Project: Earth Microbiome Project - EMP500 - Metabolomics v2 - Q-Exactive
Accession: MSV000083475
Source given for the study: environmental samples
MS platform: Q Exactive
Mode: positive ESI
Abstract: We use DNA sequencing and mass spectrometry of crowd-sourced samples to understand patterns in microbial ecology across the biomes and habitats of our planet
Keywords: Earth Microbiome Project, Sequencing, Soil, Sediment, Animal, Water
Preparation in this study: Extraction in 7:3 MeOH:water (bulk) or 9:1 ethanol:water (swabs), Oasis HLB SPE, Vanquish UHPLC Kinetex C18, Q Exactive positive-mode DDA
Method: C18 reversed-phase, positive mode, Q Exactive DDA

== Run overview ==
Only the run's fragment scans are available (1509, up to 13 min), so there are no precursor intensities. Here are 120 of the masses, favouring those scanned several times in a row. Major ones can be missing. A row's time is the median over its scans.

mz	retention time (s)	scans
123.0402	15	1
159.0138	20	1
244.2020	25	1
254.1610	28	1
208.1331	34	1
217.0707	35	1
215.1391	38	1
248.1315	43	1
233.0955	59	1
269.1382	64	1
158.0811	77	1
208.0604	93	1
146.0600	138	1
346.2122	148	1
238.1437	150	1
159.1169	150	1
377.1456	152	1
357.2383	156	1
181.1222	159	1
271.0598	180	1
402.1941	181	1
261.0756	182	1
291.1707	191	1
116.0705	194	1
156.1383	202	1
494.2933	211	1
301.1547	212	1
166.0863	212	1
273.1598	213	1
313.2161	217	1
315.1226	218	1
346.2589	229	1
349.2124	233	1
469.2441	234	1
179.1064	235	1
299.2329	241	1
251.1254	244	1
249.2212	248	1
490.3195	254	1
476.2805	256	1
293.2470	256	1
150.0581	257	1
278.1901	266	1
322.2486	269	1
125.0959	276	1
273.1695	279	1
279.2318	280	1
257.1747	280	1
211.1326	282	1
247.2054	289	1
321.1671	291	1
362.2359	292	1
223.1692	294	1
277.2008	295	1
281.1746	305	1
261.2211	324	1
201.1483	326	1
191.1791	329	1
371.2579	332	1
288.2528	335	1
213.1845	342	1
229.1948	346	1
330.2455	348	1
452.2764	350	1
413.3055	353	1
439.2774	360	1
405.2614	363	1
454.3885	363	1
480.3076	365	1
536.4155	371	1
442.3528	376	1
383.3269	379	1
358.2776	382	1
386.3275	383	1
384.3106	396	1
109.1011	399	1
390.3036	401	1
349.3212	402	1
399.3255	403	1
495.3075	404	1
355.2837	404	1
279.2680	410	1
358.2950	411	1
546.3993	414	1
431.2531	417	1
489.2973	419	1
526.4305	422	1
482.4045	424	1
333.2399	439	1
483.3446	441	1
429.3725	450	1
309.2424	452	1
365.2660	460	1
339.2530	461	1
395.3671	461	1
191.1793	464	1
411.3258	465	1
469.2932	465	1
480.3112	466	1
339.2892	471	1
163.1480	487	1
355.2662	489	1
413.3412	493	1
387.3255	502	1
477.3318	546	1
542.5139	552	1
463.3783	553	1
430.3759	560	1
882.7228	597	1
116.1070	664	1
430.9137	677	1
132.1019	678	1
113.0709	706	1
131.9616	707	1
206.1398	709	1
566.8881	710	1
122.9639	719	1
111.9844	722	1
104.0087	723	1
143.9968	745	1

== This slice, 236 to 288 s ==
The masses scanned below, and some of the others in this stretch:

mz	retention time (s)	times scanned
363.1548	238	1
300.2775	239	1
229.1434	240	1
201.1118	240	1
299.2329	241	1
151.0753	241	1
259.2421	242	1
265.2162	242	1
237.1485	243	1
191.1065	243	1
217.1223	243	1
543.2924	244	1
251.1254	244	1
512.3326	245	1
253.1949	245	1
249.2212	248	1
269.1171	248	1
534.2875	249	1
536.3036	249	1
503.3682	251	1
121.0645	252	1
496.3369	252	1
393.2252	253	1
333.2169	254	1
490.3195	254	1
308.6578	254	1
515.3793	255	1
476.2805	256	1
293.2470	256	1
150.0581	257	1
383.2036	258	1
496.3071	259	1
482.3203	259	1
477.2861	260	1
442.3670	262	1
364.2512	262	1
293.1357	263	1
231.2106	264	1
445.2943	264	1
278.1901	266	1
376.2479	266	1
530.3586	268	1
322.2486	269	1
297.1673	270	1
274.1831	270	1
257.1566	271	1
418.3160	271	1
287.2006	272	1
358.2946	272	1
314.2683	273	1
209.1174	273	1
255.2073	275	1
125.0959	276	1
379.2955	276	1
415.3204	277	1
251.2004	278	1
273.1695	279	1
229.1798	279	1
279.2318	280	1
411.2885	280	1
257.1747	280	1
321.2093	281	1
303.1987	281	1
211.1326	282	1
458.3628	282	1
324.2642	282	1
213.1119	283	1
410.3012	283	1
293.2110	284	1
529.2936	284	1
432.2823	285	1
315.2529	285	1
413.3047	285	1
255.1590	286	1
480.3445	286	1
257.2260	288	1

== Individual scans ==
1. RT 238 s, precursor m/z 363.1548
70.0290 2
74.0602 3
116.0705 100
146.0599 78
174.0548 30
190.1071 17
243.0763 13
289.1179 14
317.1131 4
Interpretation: C18H23N2O6+; most likely C18H22N2O6 as [M+H]+. No structure assigned. Estimated probability 0.98. Likely class: Carboxylic acids and derivatives.
Possible structures for C18H22N2O6 [M+H]+ (probability): CCOC(=O)CC(NC(=O)CC1C(=O)Nc2ccccc21)C(=O)OCC (in silico), p=0.19 | something else, p=0.81
Assigned peaks: 317.1131 C16H17N2O5+ (loss of C2H6O) | 289.1179 C15H17N2O4+ (loss of C3H6O2) | 243.0763 C13H11N2O3+ | 190.1071 C8H16NO4+ | 174.0548 C10H8NO2+ | 146.0599 C9H8NO+ | 116.0705 C5H10NO2+

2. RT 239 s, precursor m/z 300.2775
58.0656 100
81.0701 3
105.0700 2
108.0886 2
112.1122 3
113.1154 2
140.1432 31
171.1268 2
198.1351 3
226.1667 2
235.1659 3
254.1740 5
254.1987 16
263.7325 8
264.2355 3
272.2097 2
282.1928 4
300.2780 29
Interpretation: By mass alone: 58.0656 C3H8N+. Formula: undetermined. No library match.

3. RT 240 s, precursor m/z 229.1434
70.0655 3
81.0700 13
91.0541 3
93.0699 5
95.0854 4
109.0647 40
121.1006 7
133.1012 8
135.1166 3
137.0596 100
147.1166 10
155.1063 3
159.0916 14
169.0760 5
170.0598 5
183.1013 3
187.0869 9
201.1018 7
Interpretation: C12H21O4+; most likely C12H20O4 as [M+H]+. No structure assigned. Some main peaks are unassigned, so the spectrum may be mixed.

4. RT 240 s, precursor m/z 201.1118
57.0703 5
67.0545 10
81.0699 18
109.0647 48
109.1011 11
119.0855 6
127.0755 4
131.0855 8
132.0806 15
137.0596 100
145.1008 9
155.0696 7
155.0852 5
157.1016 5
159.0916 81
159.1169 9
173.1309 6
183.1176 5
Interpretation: Tentative composition C10H17O4+. Estimated probability 0.80.
Assigned peaks: 155.0696 C8H11O3+ (loss of C2H6O) | 137.0596 C8H9O2+ | 127.0755 C7H11O2+ (loss of C3H6O2) | 119.0855 C9H11+ | 109.1011 C8H13+ (loss of C2H4O4) | 109.0647 C7H9O+ (loss of C3H8O3) | 81.0699 C6H9+ | 67.0545 C5H7+ | 57.0703 C4H9+

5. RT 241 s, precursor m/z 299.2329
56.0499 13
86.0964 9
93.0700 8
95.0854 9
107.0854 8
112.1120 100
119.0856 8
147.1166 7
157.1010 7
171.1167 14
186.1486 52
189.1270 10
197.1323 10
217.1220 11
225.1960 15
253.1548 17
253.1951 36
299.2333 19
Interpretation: By mass alone: 147.1166 C11H15+, 119.0856 C9H11+, 112.1120 C7H14N+, 107.0854 C8H11+, 95.0854 C7H11+, 93.0700 C7H9+, 86.0964 C5H12N+. Formula: undetermined. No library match.

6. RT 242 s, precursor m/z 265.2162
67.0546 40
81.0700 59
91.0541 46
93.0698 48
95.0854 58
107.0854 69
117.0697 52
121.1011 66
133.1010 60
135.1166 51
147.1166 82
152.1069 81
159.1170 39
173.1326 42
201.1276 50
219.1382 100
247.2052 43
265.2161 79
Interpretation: Neutral losses: H2O to 247.2052. By mass alone: 147.1166 C11H15+, 135.1166 C10H15+, 133.1010 C10H13+, 107.0854 C8H11+, 95.0854 C7H11+, 93.0698 C7H9+, 91.0541 C7H7+, 81.0700 C6H9+, 67.0546 C5H7+. Formula: undetermined. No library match.

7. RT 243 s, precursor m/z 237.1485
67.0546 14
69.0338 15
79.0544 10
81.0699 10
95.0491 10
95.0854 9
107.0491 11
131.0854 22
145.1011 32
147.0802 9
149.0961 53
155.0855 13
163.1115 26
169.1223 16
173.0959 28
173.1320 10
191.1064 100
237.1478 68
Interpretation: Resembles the [M+H-2H2O]+ spectrum of Dihydroartemisinin (CC1CCC2C(C)C(O)OC3OC4(C)CCC1C32OO4, m/z 249.1485); the precursor differs by -C. 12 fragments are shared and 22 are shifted. Ion formula C14H21O3+. The link is tentative.
Assigned peaks: 237.1478 C14H21O3+ (precursor) | 191.1064 C12H15O2+ (loss of C2H6O) | 173.1320 C13H17+ (loss of CH2O2 + H2O) | 173.0959 C12H13O+ | 163.1115 C11H15O+ (loss of C3H6O2) | 149.0961 C10H13O+ (loss of C4H8O2) | 147.0802 C10H11O+ (loss of C4H10O2) | 145.1011 C11H13+ (loss of C3H8O3) | 131.0854 C10H11+ | 95.0854 C7H11+ | 95.0491 C6H7O+ | 81.0699 C6H9+ | 79.0544 C6H7+ | 67.0546 C5H7+

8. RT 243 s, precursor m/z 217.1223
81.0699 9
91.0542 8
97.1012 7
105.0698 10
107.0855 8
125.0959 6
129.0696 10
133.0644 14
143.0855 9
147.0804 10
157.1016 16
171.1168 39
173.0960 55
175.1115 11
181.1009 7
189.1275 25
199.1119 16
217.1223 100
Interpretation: Neutral losses: H2O to 199.1119, CO to 189.1275, CH2O2 to 171.1168, C2H4O2 to 157.1016. By mass alone: 171.1168 C13H15+, 143.0855 C11H11+, 133.0644 C9H9O+, 129.0696 C10H9+, 125.0959 C8H13O+, 107.0855 C8H11+, 105.0698 C8H9+, 97.1012 C7H13+, 91.0542 C7H7+, 81.0699 C6H9+. Formula: undetermined. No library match.

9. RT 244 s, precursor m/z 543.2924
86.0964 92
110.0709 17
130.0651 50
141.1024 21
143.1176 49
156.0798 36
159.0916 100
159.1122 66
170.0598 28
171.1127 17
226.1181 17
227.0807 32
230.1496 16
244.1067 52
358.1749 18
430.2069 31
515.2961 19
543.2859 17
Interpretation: Tentative composition C27H39N6O6+. Estimated probability 0.55.
Assigned peaks: 543.2859 C27H39N6O6+ (precursor) | 515.2961 C26H39N6O5+ (loss of CO) | 244.1067 C11H12N6O+• | 230.1496 C10H20N3O3+ | 227.0807 C13H11N2O2+ | 226.1181 C10H16N3O3+ | 171.1127 C8H15N2O2+ | 170.0598 C11H8NO+ | 159.1122 C7H15N2O2+ | 159.0916 C10H11N2+ | 156.0798 C11H10N+ | 143.1176 C7H15N2O+ | 141.1024 C7H13N2O+ | 130.0651 C9H8N+ | 110.0709 C5H8N3+ | 86.0964 C5H12N+

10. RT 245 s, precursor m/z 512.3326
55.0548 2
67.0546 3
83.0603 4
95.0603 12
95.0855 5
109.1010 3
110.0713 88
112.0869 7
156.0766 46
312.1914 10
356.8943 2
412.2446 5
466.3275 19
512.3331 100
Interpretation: C26H46N3O7+; most likely C26H45N3O7 as [M+H]+. No structure assigned. Estimated probability 0.92.
Assigned peaks: 512.3331 C26H46N3O7+ (precursor) | 466.3275 C25H44N3O5+ (loss of CH2O2) | 412.2446 C20H34N3O6+ | 312.1914 C15H26N3O4+ | 156.0766 C6H10N3O2+ | 112.0869 C5H10N3+ | 110.0713 C5H8N3+ | 95.0855 C7H11+ | 95.0603 C5H7N2+ | 83.0603 C4H7N2+

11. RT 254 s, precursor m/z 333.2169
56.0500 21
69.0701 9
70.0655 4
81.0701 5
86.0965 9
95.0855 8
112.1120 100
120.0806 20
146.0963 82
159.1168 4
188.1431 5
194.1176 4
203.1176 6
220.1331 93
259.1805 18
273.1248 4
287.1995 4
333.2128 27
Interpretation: C19H29N2O3+; most likely C19H28N2O3 as [M+H]+. No structure assigned. Estimated probability 0.92.
Possible structures for C19H28N2O3 [M+H]+ (probability): CCOC(=O)C(Cc1ccccc1)N1C(=O)C(CC(C)C)NC1C (in silico), p=0.12 | something else, p=0.88
Assigned peaks: 259.1805 C16H23N2O+ (loss of C3H6O2) | 220.1331 C13H18NO2+ | 203.1176 C12H15N2O+ | 188.1431 C13H18N+ | 146.0963 C10H12N+ | 120.0806 C8H10N+ | 112.1120 C7H14N+ | 95.0855 C7H11+ | 86.0965 C5H12N+ | 81.0701 C6H9+ | 69.0701 C5H9+ | 56.0500 C3H6N+

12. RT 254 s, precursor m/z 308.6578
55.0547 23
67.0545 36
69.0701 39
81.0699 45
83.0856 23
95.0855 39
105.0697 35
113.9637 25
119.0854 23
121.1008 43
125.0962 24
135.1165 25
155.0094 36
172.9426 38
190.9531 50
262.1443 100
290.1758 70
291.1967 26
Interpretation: By mass alone: 105.0697 C8H9+, 95.0855 C7H11+, 83.0856 C6H11+, 81.0699 C6H9+, 69.0701 C5H9+, 67.0545 C5H7+, 55.0547 C4H7+. Formula: undetermined. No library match.

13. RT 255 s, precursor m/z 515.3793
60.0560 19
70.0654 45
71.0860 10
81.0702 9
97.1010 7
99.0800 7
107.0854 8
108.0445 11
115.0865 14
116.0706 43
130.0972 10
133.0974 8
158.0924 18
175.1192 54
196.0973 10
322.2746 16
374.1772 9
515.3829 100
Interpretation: By mass alone: 158.0924 C6H12N3O2+, 133.0974 C5H13N2O2+, 130.0972 C5H12N3O+, 116.0706 C5H10NO2+, 115.0865 C5H11N2O+, 108.0445 C6H6NO+, 107.0854 C8H11+, 99.0800 C6H11O+, 97.1010 C7H13+, 81.0702 C6H9+, 70.0654 C4H8N+. Tentative formulas, best first: C26H51N4O6+, score 0.09. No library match.

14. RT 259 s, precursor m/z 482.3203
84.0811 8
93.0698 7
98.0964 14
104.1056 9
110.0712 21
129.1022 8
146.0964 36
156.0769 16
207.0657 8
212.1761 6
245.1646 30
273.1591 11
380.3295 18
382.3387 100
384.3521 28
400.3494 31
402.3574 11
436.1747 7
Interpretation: By mass alone: 156.0769 C6H10N3O2+, 146.0964 C10H12N+, 129.1022 C6H13N2O+, 110.0712 C5H8N3+, 98.0964 C6H12N+, 93.0698 C7H9+, 84.0811 C5H10N+. Formula: undetermined. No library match.

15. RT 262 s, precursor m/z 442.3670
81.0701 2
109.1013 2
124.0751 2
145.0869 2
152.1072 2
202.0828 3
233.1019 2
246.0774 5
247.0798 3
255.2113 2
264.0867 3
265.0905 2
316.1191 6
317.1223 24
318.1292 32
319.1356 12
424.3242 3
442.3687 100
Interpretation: By mass alone: 152.1072 C9H14NO+, 109.1013 C8H13+, 81.0701 C6H9+. Formula: undetermined. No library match.

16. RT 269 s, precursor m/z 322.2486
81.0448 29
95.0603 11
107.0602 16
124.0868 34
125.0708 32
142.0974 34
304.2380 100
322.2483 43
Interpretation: The ion is C18H32N3O2+. Estimated probability 0.93.
Assigned peaks: 322.2483 C18H32N3O2+ (precursor) | 304.2380 C18H30N3O+ (loss of H2O) | 142.0974 C6H12N3O+ | 125.0708 C6H9N2O+ | 124.0868 C6H10N3+ | 107.0602 C6H7N2+ | 95.0603 C5H7N2+ | 81.0448 C4H5N2+

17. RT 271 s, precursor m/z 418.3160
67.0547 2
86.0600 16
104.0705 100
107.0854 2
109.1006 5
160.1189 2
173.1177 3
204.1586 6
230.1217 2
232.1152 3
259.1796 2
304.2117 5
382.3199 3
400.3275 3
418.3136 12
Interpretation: Tentative composition C22H44NO6+. Estimated probability 0.62.
Assigned peaks: 418.3136 C22H44NO6+ (precursor) | 304.2117 C15H30NO5+ | 204.1586 C10H22NO3+ | 109.1006 C8H13+ | 104.0705 C4H10NO2+ | 86.0600 C4H8NO+

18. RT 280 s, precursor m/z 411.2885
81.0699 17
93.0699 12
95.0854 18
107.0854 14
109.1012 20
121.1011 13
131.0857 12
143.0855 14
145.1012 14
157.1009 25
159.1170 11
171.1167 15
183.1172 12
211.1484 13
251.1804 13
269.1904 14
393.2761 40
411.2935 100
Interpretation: By mass alone: 171.1167 C13H15+, 159.1170 C12H15+, 157.1009 C12H13+, 145.1012 C11H13+, 143.0855 C11H11+, 131.0857 C10H11+, 109.1012 C8H13+, 107.0854 C8H11+, 95.0854 C7H11+, 93.0699 C7H9+, 81.0699 C6H9+. Formula: undetermined. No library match.

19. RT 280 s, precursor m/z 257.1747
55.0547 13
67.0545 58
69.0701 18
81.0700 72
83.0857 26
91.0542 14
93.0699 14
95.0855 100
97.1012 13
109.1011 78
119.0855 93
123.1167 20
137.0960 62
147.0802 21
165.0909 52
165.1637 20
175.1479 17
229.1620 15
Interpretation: Tentatively the lipid FA 14:2;O2 (C14H24O4, [M+H]+). Estimated probability 0.67.
Assigned peaks: 175.1479 C13H19+ | 165.1637 C12H21+ (loss of C2H4O4) | 137.0960 C9H13O+ | 123.1167 C9H15+ | 119.0855 C9H11+ | 109.1011 C8H13+ | 97.1012 C7H13+ | 95.0855 C7H11+ | 93.0699 C7H9+ | 91.0542 C7H7+ | 83.0857 C6H11+ | 81.0700 C6H9+ | 69.0701 C5H9+ | 67.0545 C5H7+ | 55.0547 C4H7+

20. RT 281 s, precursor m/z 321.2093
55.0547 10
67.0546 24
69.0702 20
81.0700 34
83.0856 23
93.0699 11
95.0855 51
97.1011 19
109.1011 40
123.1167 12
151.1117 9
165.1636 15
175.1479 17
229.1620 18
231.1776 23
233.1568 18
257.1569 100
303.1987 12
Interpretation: Formula only (level 4): C16H32O4S, [M+H]+.
Assigned peaks: 303.1987 C16H31O3S+ (loss of H2O) | 257.1569 C14H25O2S+ | 233.1568 C12H25O2S+ (loss of C4H8O2) | 231.1776 C13H27OS+ (loss of C3H6O3) | 229.1620 C13H25OS+ (loss of C3H8O3) | 175.1479 C13H19+ | 165.1636 C12H21+ | 151.1117 C10H15O+ | 123.1167 C9H15+ | 109.1011 C8H13+ | 97.1011 C7H13+ | 95.0855 C7H11+ | 93.0699 C7H9+ | 83.0856 C6H11+ | 81.0700 C6H9+ | 69.0702 C5H9+ | 67.0546 C5H7+ | 55.0547 C4H7+

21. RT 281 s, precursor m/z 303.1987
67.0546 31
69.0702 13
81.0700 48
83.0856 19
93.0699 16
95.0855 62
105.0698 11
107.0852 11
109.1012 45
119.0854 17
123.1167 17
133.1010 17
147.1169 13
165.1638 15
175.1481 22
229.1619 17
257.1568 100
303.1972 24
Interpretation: Comes out with scan 20, and together they fit one molecule, C16H32O4S, as [M+H]+ there and [M+H-H2O]+ here. So this ion is probably C16H31O3S+.
Assigned peaks: 303.1972 C16H31O3S+ (precursor) | 257.1568 C14H25O2S+ (loss of C2H6O) | 229.1619 C13H25OS+ (loss of C3H6O2) | 175.1481 C13H19+ | 165.1638 C12H21+ | 147.1169 C11H15+ | 133.1010 C10H13+ | 123.1167 C9H15+ | 119.0854 C9H11+ | 109.1012 C8H13+ | 107.0852 C8H11+ | 105.0698 C8H9+ | 95.0855 C7H11+ | 93.0699 C7H9+ | 83.0856 C6H11+ | 81.0700 C6H9+ | 69.0702 C5H9+ | 67.0546 C5H7+

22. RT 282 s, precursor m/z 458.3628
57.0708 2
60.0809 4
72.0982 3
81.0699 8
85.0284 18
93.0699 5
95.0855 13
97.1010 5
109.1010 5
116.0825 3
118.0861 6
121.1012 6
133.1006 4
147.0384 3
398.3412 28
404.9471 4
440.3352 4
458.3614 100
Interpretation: Tentative composition C29H48NO3+. Estimated probability 0.70.
Assigned peaks: 458.3614 C29H48NO3+ (precursor) | 398.3412 C27H44NO+ (loss of C2H4O2) | 133.1006 C10H13+ | 118.0861 C5H12NO2+ | 109.1010 C8H13+ | 97.1010 C7H13+ | 95.0855 C7H11+ | 93.0699 C7H9+ | 85.0284 C4H5O2+ | 81.0699 C6H9+ | 60.0809 C3H10N+ | 57.0708 C4H9+

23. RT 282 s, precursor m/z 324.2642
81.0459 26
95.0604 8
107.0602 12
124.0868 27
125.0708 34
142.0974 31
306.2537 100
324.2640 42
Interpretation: [M+H]+ of C18H33N3O2; probably CCCCCCCCCCCC(=O)NC(CO)Cc1cnc[nH]1 or a near isomer. Estimated probability 0.78.
Assigned peaks: 324.2640 C18H34N3O2+ (precursor) | 306.2537 C18H32N3O+ (loss of H2O) | 142.0974 C6H12N3O+ | 125.0708 C6H9N2O+ | 124.0868 C6H10N3+ | 107.0602 C6H7N2+ | 95.0604 C5H7N2+

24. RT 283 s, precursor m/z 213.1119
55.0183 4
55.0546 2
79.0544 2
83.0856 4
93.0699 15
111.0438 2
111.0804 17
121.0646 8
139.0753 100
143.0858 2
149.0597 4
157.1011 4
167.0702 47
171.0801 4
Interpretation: C11H17O4+; most likely C11H16O4 as [M+H]+. No structure assigned. Estimated probability 0.89.
Assigned peaks: 167.0702 C9H11O3+ (loss of C2H6O) | 149.0597 C9H9O2+ | 139.0753 C8H11O2+ (loss of C3H6O2) | 121.0646 C8H9O+ (loss of C3H8O3) | 111.0804 C7H11O+ | 93.0699 C7H9+ | 83.0856 C6H11+ | 55.0183 C3H3O+

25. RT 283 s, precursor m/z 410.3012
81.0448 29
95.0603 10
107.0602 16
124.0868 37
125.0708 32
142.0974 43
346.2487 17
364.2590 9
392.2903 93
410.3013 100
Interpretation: C22H40N3O4+; most likely C22H39N3O4 as [M+H]+. No structure assigned. Estimated probability 0.79.
Assigned peaks: 410.3013 C22H40N3O4+ (precursor) | 392.2903 C22H38N3O3+ (loss of H2O) | 364.2590 C20H34N3O3+ (loss of C2H6O) | 346.2487 C20H32N3O2+ | 142.0974 C6H12N3O+ | 125.0708 C6H9N2O+ | 124.0868 C6H10N3+ | 107.0602 C6H7N2+ | 95.0603 C5H7N2+ | 81.0448 C4H5N2+

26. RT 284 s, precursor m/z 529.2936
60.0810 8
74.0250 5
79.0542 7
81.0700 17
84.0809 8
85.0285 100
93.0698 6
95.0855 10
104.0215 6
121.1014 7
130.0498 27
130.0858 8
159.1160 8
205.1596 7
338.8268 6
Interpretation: By mass alone: 130.0858 C6H12NO2+, 130.0498 C5H8NO3+, 95.0855 C7H11+, 93.0698 C7H9+, 85.0285 C4H5O2+, 84.0809 C5H10N+, 81.0700 C6H9+, 79.0542 C6H7+, 60.0810 C3H10N+. Tentative formulas, best first: C26H45N2O7S+, score 0.39. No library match.

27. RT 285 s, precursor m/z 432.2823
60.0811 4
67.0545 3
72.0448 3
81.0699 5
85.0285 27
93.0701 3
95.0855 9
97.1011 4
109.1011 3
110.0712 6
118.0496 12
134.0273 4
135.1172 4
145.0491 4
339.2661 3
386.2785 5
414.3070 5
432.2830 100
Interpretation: Comes out with scan 25, and together they fit one molecule, C22H39N3O4, as [M+H]+ there and [M+Na]+ here. The ion is then C22H39N3NaO4+.
Assigned peaks: 432.2830 C22H39N3NaO4+ (precursor) | 386.2785 C21H37N3NaO2+ (loss of CH2O2) | 339.2661 C22H33N3+• | 145.0491 C6H9O4+ | 135.1172 C10H15+ | 118.0496 C4H8NO3+ | 110.0712 C5H8N3+ | 109.1011 C8H13+ | 97.1011 C7H13+ | 95.0855 C7H11+ | 93.0701 C7H9+ | 85.0285 C4H5O2+ | 81.0699 C6H9+ | 72.0448 C3H6NO+ | 67.0545 C5H7+ | 60.0811 C3H10N+

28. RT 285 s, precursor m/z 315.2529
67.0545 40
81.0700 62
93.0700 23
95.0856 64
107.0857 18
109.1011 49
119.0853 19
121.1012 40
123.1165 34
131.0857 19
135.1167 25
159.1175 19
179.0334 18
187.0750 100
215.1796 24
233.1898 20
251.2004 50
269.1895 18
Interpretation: C18H35O4+; most likely C18H34O4 as [M+H]+. No structure assigned. Estimated probability 0.91.
Assigned peaks: 251.2004 C16H27O2+ | 233.1898 C16H25O+ | 215.1796 C16H23+ | 159.1175 C12H15+ | 135.1167 C10H15+ | 131.0857 C10H11+ | 123.1165 C9H15+ | 119.0853 C9H11+ | 109.1011 C8H13+ | 107.0857 C8H11+ | 95.0856 C7H11+ | 93.0700 C7H9+ | 81.0700 C6H9+ | 67.0545 C5H7+

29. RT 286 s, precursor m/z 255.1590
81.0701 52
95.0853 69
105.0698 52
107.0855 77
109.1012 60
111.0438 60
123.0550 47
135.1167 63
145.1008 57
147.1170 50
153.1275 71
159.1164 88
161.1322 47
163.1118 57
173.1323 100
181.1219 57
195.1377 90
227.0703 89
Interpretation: C14H23O4+; most likely C14H22O4 as [M+H]+. No structure assigned. Estimated probability 0.82.
Assigned peaks: 195.1377 C12H19O2+ (loss of C2H4O2) | 181.1219 C11H17O2+ (loss of C3H6O2) | 173.1323 C13H17+ | 163.1118 C11H15O+ (loss of C3H8O3) | 161.1322 C12H17+ (loss of C2H6O4) | 159.1164 C12H15+ | 153.1275 C10H17O+ | 147.1170 C11H15+ | 145.1008 C11H13+ | 135.1167 C10H15+ | 111.0438 C6H7O2+ | 109.1012 C8H13+ | 107.0855 C8H11+ | 105.0698 C8H9+ | 95.0853 C7H11+ | 81.0701 C6H9+

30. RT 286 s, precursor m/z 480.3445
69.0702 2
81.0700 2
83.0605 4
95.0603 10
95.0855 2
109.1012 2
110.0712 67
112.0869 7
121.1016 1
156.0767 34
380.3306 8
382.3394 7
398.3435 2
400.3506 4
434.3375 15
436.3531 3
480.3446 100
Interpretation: C26H46N3O5+; most likely C26H45N3O5 as [M+H]+. No structure assigned. Estimated probability 0.95.
Possible structures for C26H45N3O5 [M+H]+ (probability): O=C(O)CCCCCCCCCCCCCCCCCCC(=O)NC(Cc1cnc[nH]1)C(=O)O (in silico), p=0.23 | something else, p=0.77
Assigned peaks: 480.3446 C26H46N3O5+ (precursor) | 436.3531 C25H46N3O3+ (loss of CO2) | 434.3375 C25H44N3O3+ (loss of CH2O2) | 156.0767 C6H10N3O2+ | 112.0869 C5H10N3+ | 110.0712 C5H8N3+ | 95.0603 C5H7N2+ | 83.0605 C4H7N2+

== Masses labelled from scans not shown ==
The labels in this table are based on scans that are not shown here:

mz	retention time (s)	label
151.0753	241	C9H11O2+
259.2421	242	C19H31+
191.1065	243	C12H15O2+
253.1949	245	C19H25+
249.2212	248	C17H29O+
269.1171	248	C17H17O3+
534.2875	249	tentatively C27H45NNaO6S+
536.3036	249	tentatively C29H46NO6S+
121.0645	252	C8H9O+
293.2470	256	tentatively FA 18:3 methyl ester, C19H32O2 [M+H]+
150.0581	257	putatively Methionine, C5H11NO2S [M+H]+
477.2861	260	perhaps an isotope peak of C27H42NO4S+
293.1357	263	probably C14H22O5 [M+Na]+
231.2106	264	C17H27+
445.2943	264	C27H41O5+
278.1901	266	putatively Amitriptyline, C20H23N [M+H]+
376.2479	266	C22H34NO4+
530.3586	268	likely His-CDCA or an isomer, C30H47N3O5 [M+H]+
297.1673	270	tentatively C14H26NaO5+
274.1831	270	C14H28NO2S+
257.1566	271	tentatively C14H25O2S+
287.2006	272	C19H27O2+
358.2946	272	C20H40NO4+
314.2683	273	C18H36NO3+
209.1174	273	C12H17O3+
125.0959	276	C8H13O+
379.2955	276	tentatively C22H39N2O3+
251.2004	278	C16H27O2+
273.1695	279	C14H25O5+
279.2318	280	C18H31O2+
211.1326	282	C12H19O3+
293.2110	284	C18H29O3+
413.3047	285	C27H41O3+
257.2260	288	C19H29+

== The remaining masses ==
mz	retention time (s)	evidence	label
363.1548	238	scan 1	probably C18H22N2O6 [M+H]+
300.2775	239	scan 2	no label
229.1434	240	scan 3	probably C12H20O4 [M+H]+ (the spectrum may be mixed)
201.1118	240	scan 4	tentatively C10H17O4+
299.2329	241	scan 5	no label
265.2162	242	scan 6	no label
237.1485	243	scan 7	C14H21O3+
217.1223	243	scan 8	no label
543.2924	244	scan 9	tentatively C27H39N6O6+
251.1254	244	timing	probably [M+Na]+ of the molecule that gives 229.1434 (C12H20O4)
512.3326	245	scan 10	probably C26H45N3O7 [M+H]+
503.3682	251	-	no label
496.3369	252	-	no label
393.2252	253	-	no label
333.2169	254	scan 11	probably C19H28N2O3 [M+H]+
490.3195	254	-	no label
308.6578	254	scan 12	no label
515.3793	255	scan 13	no label
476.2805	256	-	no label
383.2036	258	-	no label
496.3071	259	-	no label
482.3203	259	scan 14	no label
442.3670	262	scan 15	no label
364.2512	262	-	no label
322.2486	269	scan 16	C18H32N3O2+
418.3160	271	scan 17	tentatively C22H44NO6+
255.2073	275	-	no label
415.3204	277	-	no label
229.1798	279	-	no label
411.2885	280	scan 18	no label
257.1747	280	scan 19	tentatively FA 14:2;O2, C14H24O4 [M+H]+
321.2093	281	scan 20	probably C16H32O4S [M+H]+
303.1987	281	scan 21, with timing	probably [M+H-H2O]+ of the molecule that gives 321.2093 (C16H32O4S)
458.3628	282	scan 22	tentatively C29H48NO3+
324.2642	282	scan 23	likely CCCCCCCCCCCC(=O)NC(CO)Cc1cnc[nH]1 or an isomer, C18H33N3O2 [M+H]+
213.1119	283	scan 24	probably C11H16O4 [M+H]+
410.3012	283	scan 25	probably C22H39N3O4 [M+H]+
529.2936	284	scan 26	no label
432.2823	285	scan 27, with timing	probably [M+Na]+ of the molecule that gives 410.3012 (C22H39N3O4)
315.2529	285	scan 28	probably C18H34O4 [M+H]+
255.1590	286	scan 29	probably C14H22O4 [M+H]+
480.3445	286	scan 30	probably C26H45N3O5 [M+H]+

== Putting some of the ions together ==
- At 240 s, 2 masses probably come from one molecule, C12H20O4: 229.1434 [M+H]+ and 251.1254 [M+Na]+.
- At 281 s, 2 masses probably come from one molecule, C16H32O4S: 321.2093 [M+H]+ and 303.1987 [M+H-H2O]+.
- At 283 s, 2 masses probably come from one molecule, C22H39N3O4: 410.3012 [M+H]+ and 432.2823 [M+Na]+.